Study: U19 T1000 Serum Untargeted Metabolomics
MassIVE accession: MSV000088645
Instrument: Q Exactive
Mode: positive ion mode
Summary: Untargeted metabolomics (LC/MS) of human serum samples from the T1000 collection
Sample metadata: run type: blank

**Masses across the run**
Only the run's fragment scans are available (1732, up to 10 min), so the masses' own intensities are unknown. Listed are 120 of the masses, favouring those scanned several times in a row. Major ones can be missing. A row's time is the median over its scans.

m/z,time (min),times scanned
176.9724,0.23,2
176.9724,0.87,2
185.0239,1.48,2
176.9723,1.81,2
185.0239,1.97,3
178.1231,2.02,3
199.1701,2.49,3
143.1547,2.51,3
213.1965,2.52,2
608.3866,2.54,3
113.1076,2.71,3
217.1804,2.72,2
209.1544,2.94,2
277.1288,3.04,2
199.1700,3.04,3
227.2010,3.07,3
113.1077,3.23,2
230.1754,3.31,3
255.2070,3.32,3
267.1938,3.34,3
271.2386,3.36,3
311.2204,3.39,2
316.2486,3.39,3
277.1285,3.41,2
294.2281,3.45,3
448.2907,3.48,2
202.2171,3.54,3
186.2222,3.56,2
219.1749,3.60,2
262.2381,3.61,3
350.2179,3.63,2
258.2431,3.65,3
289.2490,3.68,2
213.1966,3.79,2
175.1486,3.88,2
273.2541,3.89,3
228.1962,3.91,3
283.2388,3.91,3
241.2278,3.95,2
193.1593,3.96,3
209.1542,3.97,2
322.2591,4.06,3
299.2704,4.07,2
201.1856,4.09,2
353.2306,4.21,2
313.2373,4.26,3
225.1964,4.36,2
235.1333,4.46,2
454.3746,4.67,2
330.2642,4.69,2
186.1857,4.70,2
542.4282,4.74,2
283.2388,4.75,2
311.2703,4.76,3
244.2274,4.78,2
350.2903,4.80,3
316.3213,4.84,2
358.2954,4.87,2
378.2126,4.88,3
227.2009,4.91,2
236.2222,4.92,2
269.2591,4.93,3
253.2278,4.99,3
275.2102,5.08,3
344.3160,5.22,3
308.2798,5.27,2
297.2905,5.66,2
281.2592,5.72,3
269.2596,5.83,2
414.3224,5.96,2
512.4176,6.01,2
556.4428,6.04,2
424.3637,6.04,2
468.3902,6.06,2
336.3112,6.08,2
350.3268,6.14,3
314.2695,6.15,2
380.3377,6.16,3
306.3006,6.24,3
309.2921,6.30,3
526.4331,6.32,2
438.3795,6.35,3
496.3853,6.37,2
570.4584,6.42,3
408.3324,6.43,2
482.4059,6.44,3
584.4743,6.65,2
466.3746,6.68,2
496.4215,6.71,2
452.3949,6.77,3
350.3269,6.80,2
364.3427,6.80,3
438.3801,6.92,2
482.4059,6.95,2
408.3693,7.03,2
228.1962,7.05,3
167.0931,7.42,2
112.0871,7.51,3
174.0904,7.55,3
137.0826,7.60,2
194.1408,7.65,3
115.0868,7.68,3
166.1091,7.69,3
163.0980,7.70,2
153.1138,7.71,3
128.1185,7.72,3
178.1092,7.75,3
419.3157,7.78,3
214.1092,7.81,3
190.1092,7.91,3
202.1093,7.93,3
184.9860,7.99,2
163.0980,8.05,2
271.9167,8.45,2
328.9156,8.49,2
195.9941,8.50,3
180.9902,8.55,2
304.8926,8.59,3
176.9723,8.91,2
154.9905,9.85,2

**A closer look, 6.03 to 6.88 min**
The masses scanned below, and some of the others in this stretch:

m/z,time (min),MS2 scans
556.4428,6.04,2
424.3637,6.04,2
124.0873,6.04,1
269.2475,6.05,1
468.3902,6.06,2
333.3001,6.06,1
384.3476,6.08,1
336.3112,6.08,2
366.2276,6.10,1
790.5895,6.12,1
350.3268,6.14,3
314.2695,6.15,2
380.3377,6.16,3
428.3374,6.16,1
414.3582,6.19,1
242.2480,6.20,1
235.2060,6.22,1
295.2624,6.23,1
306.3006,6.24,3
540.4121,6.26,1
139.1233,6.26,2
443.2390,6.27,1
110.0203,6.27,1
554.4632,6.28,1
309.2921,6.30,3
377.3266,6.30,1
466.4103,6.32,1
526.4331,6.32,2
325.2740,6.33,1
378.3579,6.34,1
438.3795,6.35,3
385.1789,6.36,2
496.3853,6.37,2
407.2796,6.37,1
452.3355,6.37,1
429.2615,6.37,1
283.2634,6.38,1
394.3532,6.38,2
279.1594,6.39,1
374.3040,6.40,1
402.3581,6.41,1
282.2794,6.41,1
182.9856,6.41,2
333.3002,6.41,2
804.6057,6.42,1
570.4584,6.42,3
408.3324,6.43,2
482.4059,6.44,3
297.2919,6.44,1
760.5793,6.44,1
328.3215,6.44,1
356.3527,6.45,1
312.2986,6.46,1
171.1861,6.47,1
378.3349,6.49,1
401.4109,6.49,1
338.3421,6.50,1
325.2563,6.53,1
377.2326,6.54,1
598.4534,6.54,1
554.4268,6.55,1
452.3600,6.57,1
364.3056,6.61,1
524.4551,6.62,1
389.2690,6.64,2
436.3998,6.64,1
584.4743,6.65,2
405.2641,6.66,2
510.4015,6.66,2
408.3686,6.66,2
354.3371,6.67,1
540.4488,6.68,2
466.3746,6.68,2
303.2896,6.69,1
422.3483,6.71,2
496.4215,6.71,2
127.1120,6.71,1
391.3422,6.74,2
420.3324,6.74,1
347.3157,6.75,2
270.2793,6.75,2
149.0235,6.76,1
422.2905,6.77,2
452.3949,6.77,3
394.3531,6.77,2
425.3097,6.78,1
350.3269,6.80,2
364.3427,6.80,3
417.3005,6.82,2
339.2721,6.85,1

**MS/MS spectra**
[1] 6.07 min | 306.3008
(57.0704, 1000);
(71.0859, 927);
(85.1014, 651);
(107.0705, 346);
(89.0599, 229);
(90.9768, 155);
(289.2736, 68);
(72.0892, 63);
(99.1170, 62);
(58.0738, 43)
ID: C17H40NO3+; most likely C17H36O3 as [M+NH4]+. No structure assigned. Confidence 0.96.
Peaks:
  57.0704 = C4H9+
  71.0859 = C5H11+
  85.1014 = C6H13+
  99.1170 = C7H15+
  107.0705 = C4H11O3+
  289.2736 = C17H37O3+ (loss of NH3)
Candidates for C17H36O3 [M+NH4]+, with the chance of each:
  2-(2-tridecoxyethoxy)ethanol, CCCCCCCCCCCCCOCCOCCO, p=0.16
  not listed, p=0.84

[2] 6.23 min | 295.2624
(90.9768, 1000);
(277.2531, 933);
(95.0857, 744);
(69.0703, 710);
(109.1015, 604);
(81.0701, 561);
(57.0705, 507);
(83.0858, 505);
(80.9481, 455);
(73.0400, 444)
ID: Mass differences fit H2O to 277.2531. Fragments with one fitting formula: 109.1015 C8H13+, 95.0857 C7H11+, 83.0858 C6H11+, 81.0701 C6H9+, 73.0400 C2H5N2O+, 69.0703 C5H9+, 57.0705 C4H9+. No confident formula. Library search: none.

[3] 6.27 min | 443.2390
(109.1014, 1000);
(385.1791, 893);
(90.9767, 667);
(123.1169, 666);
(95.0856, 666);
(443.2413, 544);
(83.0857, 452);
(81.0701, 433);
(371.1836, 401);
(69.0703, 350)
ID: C24H36NaO6+; most likely C24H36O6 as [M+Na]+. No structure assigned. This scan alone may not settle the call. Confidence 0.71.
Peaks:
  69.0703 = C5H9+
  81.0701 = C6H9+
  83.0857 = C6H11+
  95.0856 = C7H11+
  109.1014 = C8H13+
  371.1836 = C20H28NaO5+ (loss of C4H8O)
  443.2413 = C24H36NaO6+ precursor

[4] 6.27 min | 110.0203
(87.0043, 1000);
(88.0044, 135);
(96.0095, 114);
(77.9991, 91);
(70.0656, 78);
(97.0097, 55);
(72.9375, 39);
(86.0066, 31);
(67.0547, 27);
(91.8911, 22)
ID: Reads as inorganic or metal-containing ion. This scan alone may not settle the call. Confidence 0.89.

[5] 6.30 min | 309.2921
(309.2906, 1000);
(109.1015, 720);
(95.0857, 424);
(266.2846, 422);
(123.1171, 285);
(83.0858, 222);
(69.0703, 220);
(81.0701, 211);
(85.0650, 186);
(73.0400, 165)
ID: Fragments with one fitting formula: 109.1015 C8H13+, 95.0857 C7H11+, 85.0650 C5H9O+, 83.0858 C6H11+, 81.0701 C6H9+, 73.0400 C2H5N2O+, 69.0703 C5H9+. No confident formula. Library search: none.

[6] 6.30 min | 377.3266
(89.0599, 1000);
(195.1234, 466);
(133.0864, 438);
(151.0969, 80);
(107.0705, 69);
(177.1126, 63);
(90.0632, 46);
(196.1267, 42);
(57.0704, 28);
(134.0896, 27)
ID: Tentatively 2-[2-[2-(2-tridecoxyethoxy)ethoxy]ethoxy]ethanol, CCCCCCCCCCCCCOCCOCCOCCOCCO or a related isomer (C21H44O5, [M+H]+). Confidence 0.60.
Peaks:
  107.0705 = C4H11O3+
  151.0969 = C6H15O4+
  195.1234 = C8H19O5+

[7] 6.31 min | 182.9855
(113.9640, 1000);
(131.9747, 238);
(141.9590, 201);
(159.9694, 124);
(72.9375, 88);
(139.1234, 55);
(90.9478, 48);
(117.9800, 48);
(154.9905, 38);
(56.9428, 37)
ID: Reads as inorganic or metal-containing ion. Confidence 0.80.

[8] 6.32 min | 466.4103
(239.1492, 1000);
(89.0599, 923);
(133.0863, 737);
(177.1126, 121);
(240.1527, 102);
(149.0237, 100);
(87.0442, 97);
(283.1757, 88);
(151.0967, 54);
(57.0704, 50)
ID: C25H56NO6+; most likely C25H52O6 as [M+NH4]+. No structure assigned. Confidence 0.87.
Peaks:
  57.0704 = C4H9+
  87.0442 = C4H7O2+
  151.0967 = C6H15O4+
  239.1492 = C10H23O6+
Candidates for C25H52O6 [M+NH4]+, with the chance of each:
  CCCCCCCCCCCCCCCOCCOCCOCCOCCOCCO, p=0.29
  CCCCCCCCCCCCCC(C)OCCOCCOCCOCCOCCO (in silico), p=0.06
  not listed, p=0.65

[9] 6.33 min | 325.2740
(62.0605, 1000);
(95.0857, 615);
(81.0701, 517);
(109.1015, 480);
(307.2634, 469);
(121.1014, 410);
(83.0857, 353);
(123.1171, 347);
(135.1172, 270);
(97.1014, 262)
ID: The ion is C20H37O3+. Confidence 0.91.
Peaks:
  81.0701 = C6H9+
  83.0857 = C6H11+
  95.0857 = C7H11+
  97.1014 = C7H13+
  109.1015 = C8H13+
  135.1172 = C10H15+
  307.2634 = C20H35O2+ (loss of H2O)

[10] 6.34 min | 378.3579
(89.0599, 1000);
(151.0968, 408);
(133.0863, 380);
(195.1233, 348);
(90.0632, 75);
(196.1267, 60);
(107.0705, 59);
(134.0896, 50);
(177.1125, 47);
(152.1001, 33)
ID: Tentative composition C21H48NO4+. Confidence 0.62.
Peaks:
  107.0705 = C4H11O3+
  151.0968 = C6H15O4+
Candidates for C21H44O4 [M+NH4]+, with the chance of each:
  2-[2-(2-pentadecoxyethoxy)ethoxy]ethanol, CCCCCCCCCCCCCCCOCCOCCOCCO, p=0.43
  not listed, p=0.57

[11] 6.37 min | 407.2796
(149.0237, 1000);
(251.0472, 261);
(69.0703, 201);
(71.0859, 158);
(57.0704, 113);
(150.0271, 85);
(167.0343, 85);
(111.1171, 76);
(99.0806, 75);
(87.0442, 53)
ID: C24H39O5+; most likely C24H38O5 as [M+H]+. No structure assigned. Confidence 0.76.
Peaks:
  57.0704 = C4H9+
  69.0703 = C5H9+
  71.0859 = C5H11+
  87.0442 = C4H7O2+
  99.0806 = C6H11O+
  111.1171 = C8H15+
  149.0237 = C8H5O3+
  167.0343 = C8H7O4+

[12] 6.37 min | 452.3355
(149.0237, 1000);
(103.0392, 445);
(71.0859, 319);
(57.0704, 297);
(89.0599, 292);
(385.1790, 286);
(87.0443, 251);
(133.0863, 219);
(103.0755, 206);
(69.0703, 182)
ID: Tentative composition C24H47NNaO5+. This ion alone may not settle the call. Confidence 0.88.
Peaks:
  57.0704 = C4H9+
  69.0703 = C5H9+
  71.0859 = C5H11+
  87.0443 = C4H7O2+
  103.0392 = C4H7O3+
  103.0755 = C5H11O2+

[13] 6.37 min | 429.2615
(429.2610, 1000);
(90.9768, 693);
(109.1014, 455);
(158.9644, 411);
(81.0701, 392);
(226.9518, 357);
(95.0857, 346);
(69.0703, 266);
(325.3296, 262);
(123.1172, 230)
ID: Appears at about the same time as scan 11, and the two masses fit one molecule, C24H38O5, as [M+H]+ there and [M+Na]+ here. That would make the ion C24H38NaO5+.
Peaks:
  69.0703 = C5H9+
  81.0701 = C6H9+
  95.0857 = C7H11+
  109.1014 = C8H13+
  429.2610 = C24H38NaO5+ precursor

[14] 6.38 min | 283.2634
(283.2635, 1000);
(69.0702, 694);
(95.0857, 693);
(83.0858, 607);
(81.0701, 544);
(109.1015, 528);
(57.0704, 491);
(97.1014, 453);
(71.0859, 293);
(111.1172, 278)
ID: C18H35O2+; most likely C18H34O2 as [M+H]+. No structure assigned. Confidence 0.80.
Peaks:
  57.0704 = C4H9+
  69.0702 = C5H9+
  71.0859 = C5H11+
  81.0701 = C6H9+
  83.0858 = C6H11+
  95.0857 = C7H11+
  97.1014 = C7H13+
  109.1015 = C8H13+
  111.1172 = C8H15+
  283.2635 = C18H35O2+ precursor

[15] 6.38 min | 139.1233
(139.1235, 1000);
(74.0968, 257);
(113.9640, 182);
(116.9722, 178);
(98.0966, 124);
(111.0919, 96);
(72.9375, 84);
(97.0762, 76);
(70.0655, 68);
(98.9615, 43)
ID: Tentative composition C8H15N2+. The call may need more than this one scan. Confidence 0.83.
Peaks:
  70.0655 = C4H8N+ (loss of C4H7N)
  74.0968 = C4H12N+ (loss of C4H3N)
  97.0762 = C5H9N2+ (loss of C3H6)
  98.0966 = C6H12N+ (loss of C2H3N)
  111.0919 = C6H11N2+ (loss of C2H4)
  139.1235 = C8H15N2+ precursor

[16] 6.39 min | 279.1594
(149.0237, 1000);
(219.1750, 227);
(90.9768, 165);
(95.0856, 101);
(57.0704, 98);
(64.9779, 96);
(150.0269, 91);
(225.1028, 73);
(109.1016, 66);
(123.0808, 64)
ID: Tentatively Dibutyl phthalate, CCCCOC(=O)c1ccccc1C(=O)OCCCC or a related isomer (C16H22O4, [M+H]+). Confidence 0.55.
Peaks:
  57.0704 = C4H9+
  95.0856 = C7H11+
  109.1016 = C8H13+
  123.0808 = C8H11O+
  149.0237 = C8H5O3+
Candidates for C16H22O4 [M+H]+, with the chance of each:
  Dibutyl phthalate, CCCCOC(=O)c1ccccc1C(=O)OCCCC, p=0.25
  Octyl hydrogen phthalate, CCCCCCCCOC(=O)c1ccccc1C(=O)O, p=0.07
  MEHP, CCCCC(CC)COC(=O)c1ccccc1C(=O)O, p=0.05
  Diisobutyl phthalate, CC(C)COC(=O)c1ccccc1C(=O)OCC(C)C, p=0.04
  not listed, p=0.59

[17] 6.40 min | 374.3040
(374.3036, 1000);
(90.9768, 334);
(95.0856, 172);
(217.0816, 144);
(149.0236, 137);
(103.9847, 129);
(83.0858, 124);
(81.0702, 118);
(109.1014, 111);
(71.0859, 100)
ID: Fragments with one fitting formula: 109.1014 C8H13+, 95.0856 C7H11+, 83.0858 C6H11+, 81.0702 C6H9+, 71.0859 C5H11+. No confident formula. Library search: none.

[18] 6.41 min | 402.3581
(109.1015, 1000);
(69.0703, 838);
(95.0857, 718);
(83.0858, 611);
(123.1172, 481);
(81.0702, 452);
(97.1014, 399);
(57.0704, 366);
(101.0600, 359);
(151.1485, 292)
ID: C23H48NO4+; most likely C23H44O4 as [M+NH4]+. No structure assigned. Confidence 0.85.
Peaks:
  57.0704 = C4H9+
  69.0703 = C5H9+
  81.0702 = C6H9+
  83.0858 = C6H11+
  95.0857 = C7H11+
  97.1014 = C7H13+
  101.0600 = C5H9O2+
  109.1015 = C8H13+
  151.1485 = C11H19+

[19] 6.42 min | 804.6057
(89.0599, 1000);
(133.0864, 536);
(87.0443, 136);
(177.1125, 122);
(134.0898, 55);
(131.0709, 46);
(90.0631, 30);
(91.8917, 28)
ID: Tentative composition C40H86NO14+. Confidence 0.50.
Peaks:
  87.0443 = C4H7O2+
  89.0599 = C4H9O2+
  131.0709 = C6H11O3+
  133.0864 = C6H13O3+
  177.1125 = C8H17O4+
Candidates for C40H82O14 [M+NH4]+, with the chance of each:
  CCCCCCCCCCCCCCOCCOCCOCCOCCOCCOCCOCCOCCOCCOCCOCCOCCOCCO, p=0.42
  not listed, p=0.58

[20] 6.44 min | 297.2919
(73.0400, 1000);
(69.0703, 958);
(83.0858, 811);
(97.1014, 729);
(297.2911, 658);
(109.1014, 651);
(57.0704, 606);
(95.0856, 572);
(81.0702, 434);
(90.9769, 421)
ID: C18H37N2O+; most likely C18H36N2O as [M+H]+. No structure assigned. Confidence 0.73.
Peaks:
  57.0704 = C4H9+
  69.0703 = C5H9+
  73.0400 = C2H5N2O+
  81.0702 = C6H9+
  83.0858 = C6H11+
  95.0856 = C7H11+
  97.1014 = C7H13+
  109.1014 = C8H13+
  297.2911 = C18H37N2O+ precursor
Candidates for C18H36N2O [M+H]+, with the chance of each:
  [(Z)-heptadec-8-enyl]urea, CCCCCCCCC=CCCCCCCCNC(N)=O, p=0.38
  not listed, p=0.62

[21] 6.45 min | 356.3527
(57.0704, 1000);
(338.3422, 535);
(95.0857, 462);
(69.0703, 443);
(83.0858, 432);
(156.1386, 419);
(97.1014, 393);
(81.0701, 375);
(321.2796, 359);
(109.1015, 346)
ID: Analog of FA 22:1; mass difference +17.0265, +H3N. Ion formula C22H46NO2+. The scaffold is a hypothesis.
Peaks:
  57.0704 = C4H9+
  69.0703 = C5H9+
  81.0701 = C6H9+
  83.0858 = C6H11+
  95.0857 = C7H11+
  97.1014 = C7H13+
  109.1015 = C8H13+
  156.1386 = C9H18NO+
  338.3422 = C22H44NO+ (loss of H2O)

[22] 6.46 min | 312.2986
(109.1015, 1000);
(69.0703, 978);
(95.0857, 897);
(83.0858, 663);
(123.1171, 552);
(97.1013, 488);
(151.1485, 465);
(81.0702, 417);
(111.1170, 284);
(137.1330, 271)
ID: Fragments with one fitting formula: 111.1170 C8H15+, 109.1015 C8H13+, 97.1013 C7H13+, 95.0857 C7H11+, 83.0858 C6H11+, 81.0702 C6H9+, 69.0703 C5H9+. No confident formula. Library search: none.

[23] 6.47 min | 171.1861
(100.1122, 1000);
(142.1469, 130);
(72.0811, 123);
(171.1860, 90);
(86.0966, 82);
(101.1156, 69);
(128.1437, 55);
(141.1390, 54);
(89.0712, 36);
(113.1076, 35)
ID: C10H23N2+; most likely C10H22N2 as [M+H]+. No structure assigned. Confidence 0.88.
Peaks:
  72.0811 = C4H10N+ (loss of C6H13N)
  86.0966 = C5H12N+ (loss of C5H11N)
  100.1122 = C6H14N+ (loss of C4H9N)
  128.1437 = C8H18N+ (loss of C2H5N)
  141.1390 = C8H17N2+ (loss of C2H6)
  171.1860 = C10H23N2+ precursor

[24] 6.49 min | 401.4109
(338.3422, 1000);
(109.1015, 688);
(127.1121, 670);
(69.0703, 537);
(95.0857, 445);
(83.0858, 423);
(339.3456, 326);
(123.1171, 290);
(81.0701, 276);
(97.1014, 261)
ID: Tentative formulas, best first: C24H53N2O2+, score 0.53. Top candidate: [M+H]+ of C24H52N2O2. Assuming C24H53N2O2+: assigned ions: 338.3422 C22H44NO+, 127.1121 C8H15O+, 109.1015 C8H13+, 97.1014 C7H13+, 95.0857 C7H11+, 83.0858 C6H11+, 81.0701 C6H9+, 69.0703 C5H9+. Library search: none.

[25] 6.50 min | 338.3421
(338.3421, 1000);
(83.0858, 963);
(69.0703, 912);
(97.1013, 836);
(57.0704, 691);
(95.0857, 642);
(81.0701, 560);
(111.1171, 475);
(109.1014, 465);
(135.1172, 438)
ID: C22H43NO, seen as [M+H]+: FA 22:1 amide.
Peaks:
  57.0704 = C4H9+
  69.0703 = C5H9+
  81.0701 = C6H9+
  83.0858 = C6H11+
  95.0857 = C7H11+
  97.1013 = C7H13+
  109.1014 = C8H13+
  111.1171 = C8H15+
  135.1172 = C10H15+
  338.3421 = C22H44NO+ precursor

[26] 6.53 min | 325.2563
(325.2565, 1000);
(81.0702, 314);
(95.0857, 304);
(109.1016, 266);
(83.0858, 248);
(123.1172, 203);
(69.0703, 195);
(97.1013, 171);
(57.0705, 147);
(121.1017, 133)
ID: Fragments with one fitting formula: 109.1016 C8H13+, 97.1013 C7H13+, 95.0857 C7H11+, 83.0858 C6H11+, 81.0702 C6H9+, 69.0703 C5H9+, 57.0705 C4H9+. Tentative formulas, best first: C20H37OS+, score 0.32. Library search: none.

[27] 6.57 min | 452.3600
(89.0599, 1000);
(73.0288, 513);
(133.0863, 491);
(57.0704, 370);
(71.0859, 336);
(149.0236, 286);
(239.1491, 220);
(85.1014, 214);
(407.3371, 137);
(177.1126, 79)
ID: C23H50NO7+; most likely C23H46O7 as [M+NH4]+. No structure assigned. Confidence 0.85. Likely class: Carboxylic acids and derivatives.
Peaks:
  57.0704 = C4H9+
  71.0859 = C5H11+
  73.0288 = C3H5O2+
  85.1014 = C6H13+
  89.0599 = C4H9O2+
  133.0863 = C6H13O3+
  177.1126 = C8H17O4+
  239.1491 = C10H23O6+
  407.3371 = C22H47O6+ (loss of CH3NO)
Candidates for C23H46O7 [M+NH4]+, with the chance of each:
  CCCCCCCCCCCCOCCOCCOCCOCCOCCOC=O (in silico), p=0.09
  C=CCCCCCCCCCOCCOCCOCCOCCOCCOCCO, p=0.07
  not listed, p=0.84

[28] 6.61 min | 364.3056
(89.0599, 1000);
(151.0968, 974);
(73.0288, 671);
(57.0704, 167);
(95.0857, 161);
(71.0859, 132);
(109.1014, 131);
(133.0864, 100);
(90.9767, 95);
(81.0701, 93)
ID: Tentatively 2-[2-(2-dodecoxyethoxy)ethoxy]ethyl formate, CCCCCCCCCCCCOCCOCCOCCOC=O or a related isomer (C19H38O5, [M+NH4]+). Confidence 0.69.
Peaks:
  57.0704 = C4H9+
  71.0859 = C5H11+
  73.0288 = C3H5O2+
  81.0701 = C6H9+
  95.0857 = C7H11+
  109.1014 = C8H13+
  151.0968 = C6H15O4+

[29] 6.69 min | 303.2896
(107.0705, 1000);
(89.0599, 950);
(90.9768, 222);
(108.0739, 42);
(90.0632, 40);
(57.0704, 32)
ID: Tentatively 2-(2-tetradecoxyethoxy)ethanol, CCCCCCCCCCCCCCOCCOCCO or a related isomer (C18H38O3, [M+H]+). Confidence 0.51.
Peaks:
  107.0705 = C4H11O3+

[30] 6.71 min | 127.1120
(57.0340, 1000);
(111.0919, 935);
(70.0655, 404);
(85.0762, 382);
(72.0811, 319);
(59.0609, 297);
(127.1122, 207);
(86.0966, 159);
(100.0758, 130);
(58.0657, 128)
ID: Fragments with one fitting formula: 111.0919 C6H11N2+, 86.0966 C5H12N+, 85.0762 C4H9N2+, 72.0811 C4H10N+, 70.0655 C4H8N+, 59.0609 C2H7N2+, 58.0657 C3H8N+, 57.0340 C3H5O+. No confident formula. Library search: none.

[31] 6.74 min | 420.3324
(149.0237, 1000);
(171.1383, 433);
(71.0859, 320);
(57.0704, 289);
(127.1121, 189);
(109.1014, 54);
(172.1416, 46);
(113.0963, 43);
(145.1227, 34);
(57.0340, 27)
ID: C22H46NO6+; most likely C22H42O6 as [M+NH4]+. No structure assigned. Confidence 0.90.
Peaks:
  57.0704 = C4H9+
  71.0859 = C5H11+
  109.1014 = C8H13+
  113.0963 = C7H13O+
  127.1121 = C8H15O+
  171.1383 = C10H19O2+
Candidates for C22H42O6 [M+NH4]+, with the chance of each:
  2-[2-(2-octanoyloxyethoxy)ethoxy]ethyl octanoate, CCCCCCCC(=O)OCCOCCOCCOC(=O)CCCCCCC, p=0.18
  Triethylene glycol bis(2-ethylhexanoate), CCCCC(CC)C(=O)OCCOCCOCCOC(=O)C(CC)CCCC, p=0.04
  not listed, p=0.78

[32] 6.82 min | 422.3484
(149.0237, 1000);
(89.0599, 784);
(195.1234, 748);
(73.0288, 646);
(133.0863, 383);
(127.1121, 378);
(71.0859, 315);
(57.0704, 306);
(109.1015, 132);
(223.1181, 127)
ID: Fragments with one fitting formula: 133.0863 C6H13O3+, 127.1121 C8H15O+, 109.1015 C8H13+, 89.0599 C4H9O2+, 73.0288 C3H5O2+, 71.0859 C5H11+, 57.0704 C4H9+. No confident formula. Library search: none.

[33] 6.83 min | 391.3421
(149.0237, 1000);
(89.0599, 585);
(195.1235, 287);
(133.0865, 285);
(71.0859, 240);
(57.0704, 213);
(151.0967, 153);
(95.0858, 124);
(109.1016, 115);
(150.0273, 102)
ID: The ion is C22H47O5+. Confidence 0.98. Likely class: Organooxygen compounds.
Peaks:
  57.0704 = C4H9+
  71.0859 = C5H11+
  95.0858 = C7H11+
  109.1016 = C8H13+
  151.0967 = C6H15O4+
  195.1235 = C8H19O5+

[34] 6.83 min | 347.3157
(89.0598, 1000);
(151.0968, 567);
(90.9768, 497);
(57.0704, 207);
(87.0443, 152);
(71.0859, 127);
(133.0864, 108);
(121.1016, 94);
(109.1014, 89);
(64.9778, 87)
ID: Tentatively 2-[2-(2-tetradecoxyethoxy)ethoxy]ethanol, CCCCCCCCCCCCCCOCCOCCOCCO or a related isomer (C20H42O4, [M+H]+). Confidence 0.69.
Peaks:
  57.0704 = C4H9+
  71.0859 = C5H11+
  87.0443 = C4H7O2+
  109.1014 = C8H13+
  151.0968 = C6H15O4+

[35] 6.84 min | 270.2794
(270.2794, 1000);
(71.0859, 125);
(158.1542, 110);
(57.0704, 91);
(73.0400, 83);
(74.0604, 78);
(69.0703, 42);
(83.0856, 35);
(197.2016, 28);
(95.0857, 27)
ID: C17H36NO+; most likely C17H35NO as [M+H]+. No structure assigned. Confidence 0.73.
Peaks:
  57.0704 = C4H9+
  69.0703 = C5H9+
  71.0859 = C5H11+
  74.0604 = C3H8NO+
  83.0856 = C6H11+
  95.0857 = C7H11+
  158.1542 = C9H20NO+
  270.2794 = C17H36NO+ precursor

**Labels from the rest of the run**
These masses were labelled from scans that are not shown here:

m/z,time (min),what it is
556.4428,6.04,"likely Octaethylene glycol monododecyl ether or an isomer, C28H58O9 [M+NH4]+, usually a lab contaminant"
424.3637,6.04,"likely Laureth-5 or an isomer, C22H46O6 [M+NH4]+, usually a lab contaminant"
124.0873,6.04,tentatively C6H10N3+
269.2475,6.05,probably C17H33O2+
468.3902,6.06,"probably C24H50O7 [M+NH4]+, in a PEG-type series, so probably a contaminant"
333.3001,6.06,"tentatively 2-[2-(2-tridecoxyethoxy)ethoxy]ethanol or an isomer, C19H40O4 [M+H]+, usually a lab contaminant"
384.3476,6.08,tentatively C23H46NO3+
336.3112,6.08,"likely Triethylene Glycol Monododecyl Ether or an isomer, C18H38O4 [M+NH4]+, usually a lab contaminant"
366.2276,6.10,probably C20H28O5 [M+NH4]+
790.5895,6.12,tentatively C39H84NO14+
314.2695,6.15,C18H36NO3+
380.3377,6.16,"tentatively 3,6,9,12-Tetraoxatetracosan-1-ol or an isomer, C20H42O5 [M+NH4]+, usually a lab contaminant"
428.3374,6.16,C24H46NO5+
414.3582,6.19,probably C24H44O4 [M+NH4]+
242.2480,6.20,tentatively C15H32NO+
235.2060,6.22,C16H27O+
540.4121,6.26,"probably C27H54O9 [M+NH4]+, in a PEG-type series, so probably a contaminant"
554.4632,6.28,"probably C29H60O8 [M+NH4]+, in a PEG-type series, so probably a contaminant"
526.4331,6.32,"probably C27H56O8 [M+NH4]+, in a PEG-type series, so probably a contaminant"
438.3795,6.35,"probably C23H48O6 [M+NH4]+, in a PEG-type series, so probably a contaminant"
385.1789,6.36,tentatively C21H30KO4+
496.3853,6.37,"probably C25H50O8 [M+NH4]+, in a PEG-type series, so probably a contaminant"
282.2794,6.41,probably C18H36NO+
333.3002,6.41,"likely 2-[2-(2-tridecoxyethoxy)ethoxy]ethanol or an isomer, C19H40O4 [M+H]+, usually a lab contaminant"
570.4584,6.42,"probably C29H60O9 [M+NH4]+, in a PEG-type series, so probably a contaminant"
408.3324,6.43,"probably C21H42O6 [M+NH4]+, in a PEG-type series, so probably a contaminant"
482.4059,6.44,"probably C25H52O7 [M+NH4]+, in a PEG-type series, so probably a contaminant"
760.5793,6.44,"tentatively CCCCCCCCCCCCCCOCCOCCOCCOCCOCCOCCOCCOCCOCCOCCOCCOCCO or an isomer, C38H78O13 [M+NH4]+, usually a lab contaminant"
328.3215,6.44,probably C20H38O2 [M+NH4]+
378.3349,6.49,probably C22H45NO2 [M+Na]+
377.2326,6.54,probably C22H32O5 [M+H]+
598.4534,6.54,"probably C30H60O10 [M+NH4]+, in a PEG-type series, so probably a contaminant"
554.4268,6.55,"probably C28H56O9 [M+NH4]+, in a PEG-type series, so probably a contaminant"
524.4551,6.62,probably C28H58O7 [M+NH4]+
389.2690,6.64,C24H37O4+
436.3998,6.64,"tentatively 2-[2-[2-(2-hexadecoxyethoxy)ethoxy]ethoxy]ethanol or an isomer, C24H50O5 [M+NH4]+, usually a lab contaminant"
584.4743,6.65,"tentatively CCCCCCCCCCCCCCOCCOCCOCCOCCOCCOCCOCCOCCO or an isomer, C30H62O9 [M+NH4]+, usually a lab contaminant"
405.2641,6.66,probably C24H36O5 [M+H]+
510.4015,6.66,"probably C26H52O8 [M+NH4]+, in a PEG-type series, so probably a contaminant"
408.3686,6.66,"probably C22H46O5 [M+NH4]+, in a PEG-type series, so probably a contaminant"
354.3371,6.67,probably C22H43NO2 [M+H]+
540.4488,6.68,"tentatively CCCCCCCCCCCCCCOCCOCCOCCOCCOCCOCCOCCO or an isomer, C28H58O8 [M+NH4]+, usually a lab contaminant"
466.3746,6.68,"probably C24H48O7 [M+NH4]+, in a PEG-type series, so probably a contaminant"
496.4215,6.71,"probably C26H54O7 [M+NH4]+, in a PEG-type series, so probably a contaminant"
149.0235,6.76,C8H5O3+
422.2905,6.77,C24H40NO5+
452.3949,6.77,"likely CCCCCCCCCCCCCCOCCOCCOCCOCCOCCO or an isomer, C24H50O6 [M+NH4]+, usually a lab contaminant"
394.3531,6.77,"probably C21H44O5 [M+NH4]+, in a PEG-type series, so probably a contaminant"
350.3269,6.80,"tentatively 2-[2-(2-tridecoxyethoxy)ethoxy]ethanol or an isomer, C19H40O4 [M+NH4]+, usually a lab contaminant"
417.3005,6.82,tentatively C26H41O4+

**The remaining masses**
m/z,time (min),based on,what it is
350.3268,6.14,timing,"probably [M+NH4]+ of the molecule that gives 333.3001 (tentatively 2-[2-(2-tridecoxyethoxy)ethoxy]ethanol or an isomer), usually a lab contaminant"
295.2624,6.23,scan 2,not assigned
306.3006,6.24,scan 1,"probably C17H36O3 [M+NH4]+, in a PEG-type series, so probably a contaminant"
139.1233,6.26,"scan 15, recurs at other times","tentatively C8H15N2+ (perhaps background, or a peak's tail)"
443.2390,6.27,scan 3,probably C24H36O6 [M+Na]+
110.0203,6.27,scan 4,probably an inorganic or metal-containing ion
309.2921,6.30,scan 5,not assigned
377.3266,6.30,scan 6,"tentatively 2-[2-[2-(2-tridecoxyethoxy)ethoxy]ethoxy]ethanol or an isomer, C21H44O5 [M+H]+, usually a lab contaminant"
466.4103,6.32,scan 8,"probably C25H52O6 [M+NH4]+, in a PEG-type series, so probably a contaminant"
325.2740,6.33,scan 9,C20H37O3+
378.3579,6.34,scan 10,"tentatively C21H48NO4+, in a PEG-type series, so probably a contaminant"
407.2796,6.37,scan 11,probably C24H38O5 [M+H]+
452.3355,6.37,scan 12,tentatively C24H47NNaO5+
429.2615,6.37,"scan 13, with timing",probably [M+Na]+ of the molecule that gives 407.2796 (C24H38O5)
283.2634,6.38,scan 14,probably C18H34O2 [M+H]+
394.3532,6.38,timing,"probably [M+NH4]+ of the molecule that gives 377.3266 (C21H44O5), usually a lab contaminant"
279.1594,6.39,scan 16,"tentatively Dibutyl phthalate or an isomer, C16H22O4 [M+H]+, usually a lab contaminant"
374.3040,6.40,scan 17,not assigned
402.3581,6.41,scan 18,probably C23H44O4 [M+NH4]+
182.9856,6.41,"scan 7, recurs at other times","probably an inorganic or metal-containing ion (perhaps background, or a peak's tail)"
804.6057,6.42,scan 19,"tentatively C40H86NO14+, in a PEG-type series, so probably a contaminant"
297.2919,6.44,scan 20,probably C18H36N2O [M+H]+
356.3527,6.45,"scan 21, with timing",probably [M+H]+ of the molecule that gives 378.3349 (C22H45NO2)
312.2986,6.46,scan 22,not assigned
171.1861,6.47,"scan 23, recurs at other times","probably C10H22N2 [M+H]+ (perhaps background, or a peak's tail)"
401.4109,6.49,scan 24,not assigned
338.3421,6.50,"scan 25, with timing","putatively FA 22:1 amide, C22H43NO [M+H]+, usually a lab contaminant, though it may just be [M+H-H2O]+ of the molecule that gives 378.3349 (C22H45NO2)"
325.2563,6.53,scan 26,not assigned
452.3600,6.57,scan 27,"probably C23H46O7 [M+NH4]+, in a PEG-type series, so probably a contaminant"
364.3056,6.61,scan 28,"tentatively 2-[2-(2-dodecoxyethoxy)ethoxy]ethyl formate or an isomer, C19H38O5 [M+NH4]+, usually a lab contaminant"
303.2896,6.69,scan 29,"tentatively 2-(2-tetradecoxyethoxy)ethanol or an isomer, C18H38O3 [M+H]+, usually a lab contaminant"
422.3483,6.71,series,"likely an ethoxylated polymer, in a series with steps of C2H4O"
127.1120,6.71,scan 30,not assigned
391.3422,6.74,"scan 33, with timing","probably [M+H]+ of the molecule that gives 408.3686 (C22H46O5), in a PEG-type series, so probably a contaminant"
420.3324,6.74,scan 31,probably C22H42O6 [M+NH4]+
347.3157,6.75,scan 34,"tentatively 2-[2-(2-tetradecoxyethoxy)ethoxy]ethanol or an isomer, C20H42O4 [M+H]+, usually a lab contaminant"
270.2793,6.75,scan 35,probably C17H35NO [M+H]+
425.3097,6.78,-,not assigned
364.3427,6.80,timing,"probably [M+NH4]+ of the molecule that gives 347.3157 (tentatively 2-[2-(2-tetradecoxyethoxy)ethoxy]ethanol or an isomer), usually a lab contaminant"
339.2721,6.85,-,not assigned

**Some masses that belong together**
- At 6.06 min, 2 masses probably come from one molecule, tentatively 2-[2-(2-tridecoxyethoxy)ethoxy]ethanol or an isomer (C19H40O4), usually a lab contaminant: 333.3001 [M+H]+ and 350.3268 [M+NH4]+.
- At 6.30 min, 2 masses probably come from one molecule, tentatively 2-[2-[2-(2-tridecoxyethoxy)ethoxy]ethoxy]ethanol or an isomer (C21H44O5), usually a lab contaminant: 377.3266 [M+H]+ and 394.3532 [M+NH4]+.
- At 6.37 min, 2 masses probably come from one molecule, C24H38O5: 407.2796 [M+H]+ and 429.2615 [M+Na]+.
- At 6.49 min, 2 masses probably come from one molecule, C22H45NO2: 378.3349 [M+Na]+ and 356.3527 [M+H]+.
- At 6.66 min, 2 masses probably come from one molecule, C22H46O5, in a PEG-type series, so probably a contaminant: 408.3686 [M+NH4]+ and 391.3422 [M+H]+.
- At 6.75 min, 2 masses probably come from one molecule, tentatively 2-[2-(2-tetradecoxyethoxy)ethoxy]ethanol or an isomer (C20H42O4), usually a lab contaminant: 347.3157 [M+H]+ and 364.3427 [M+NH4]+.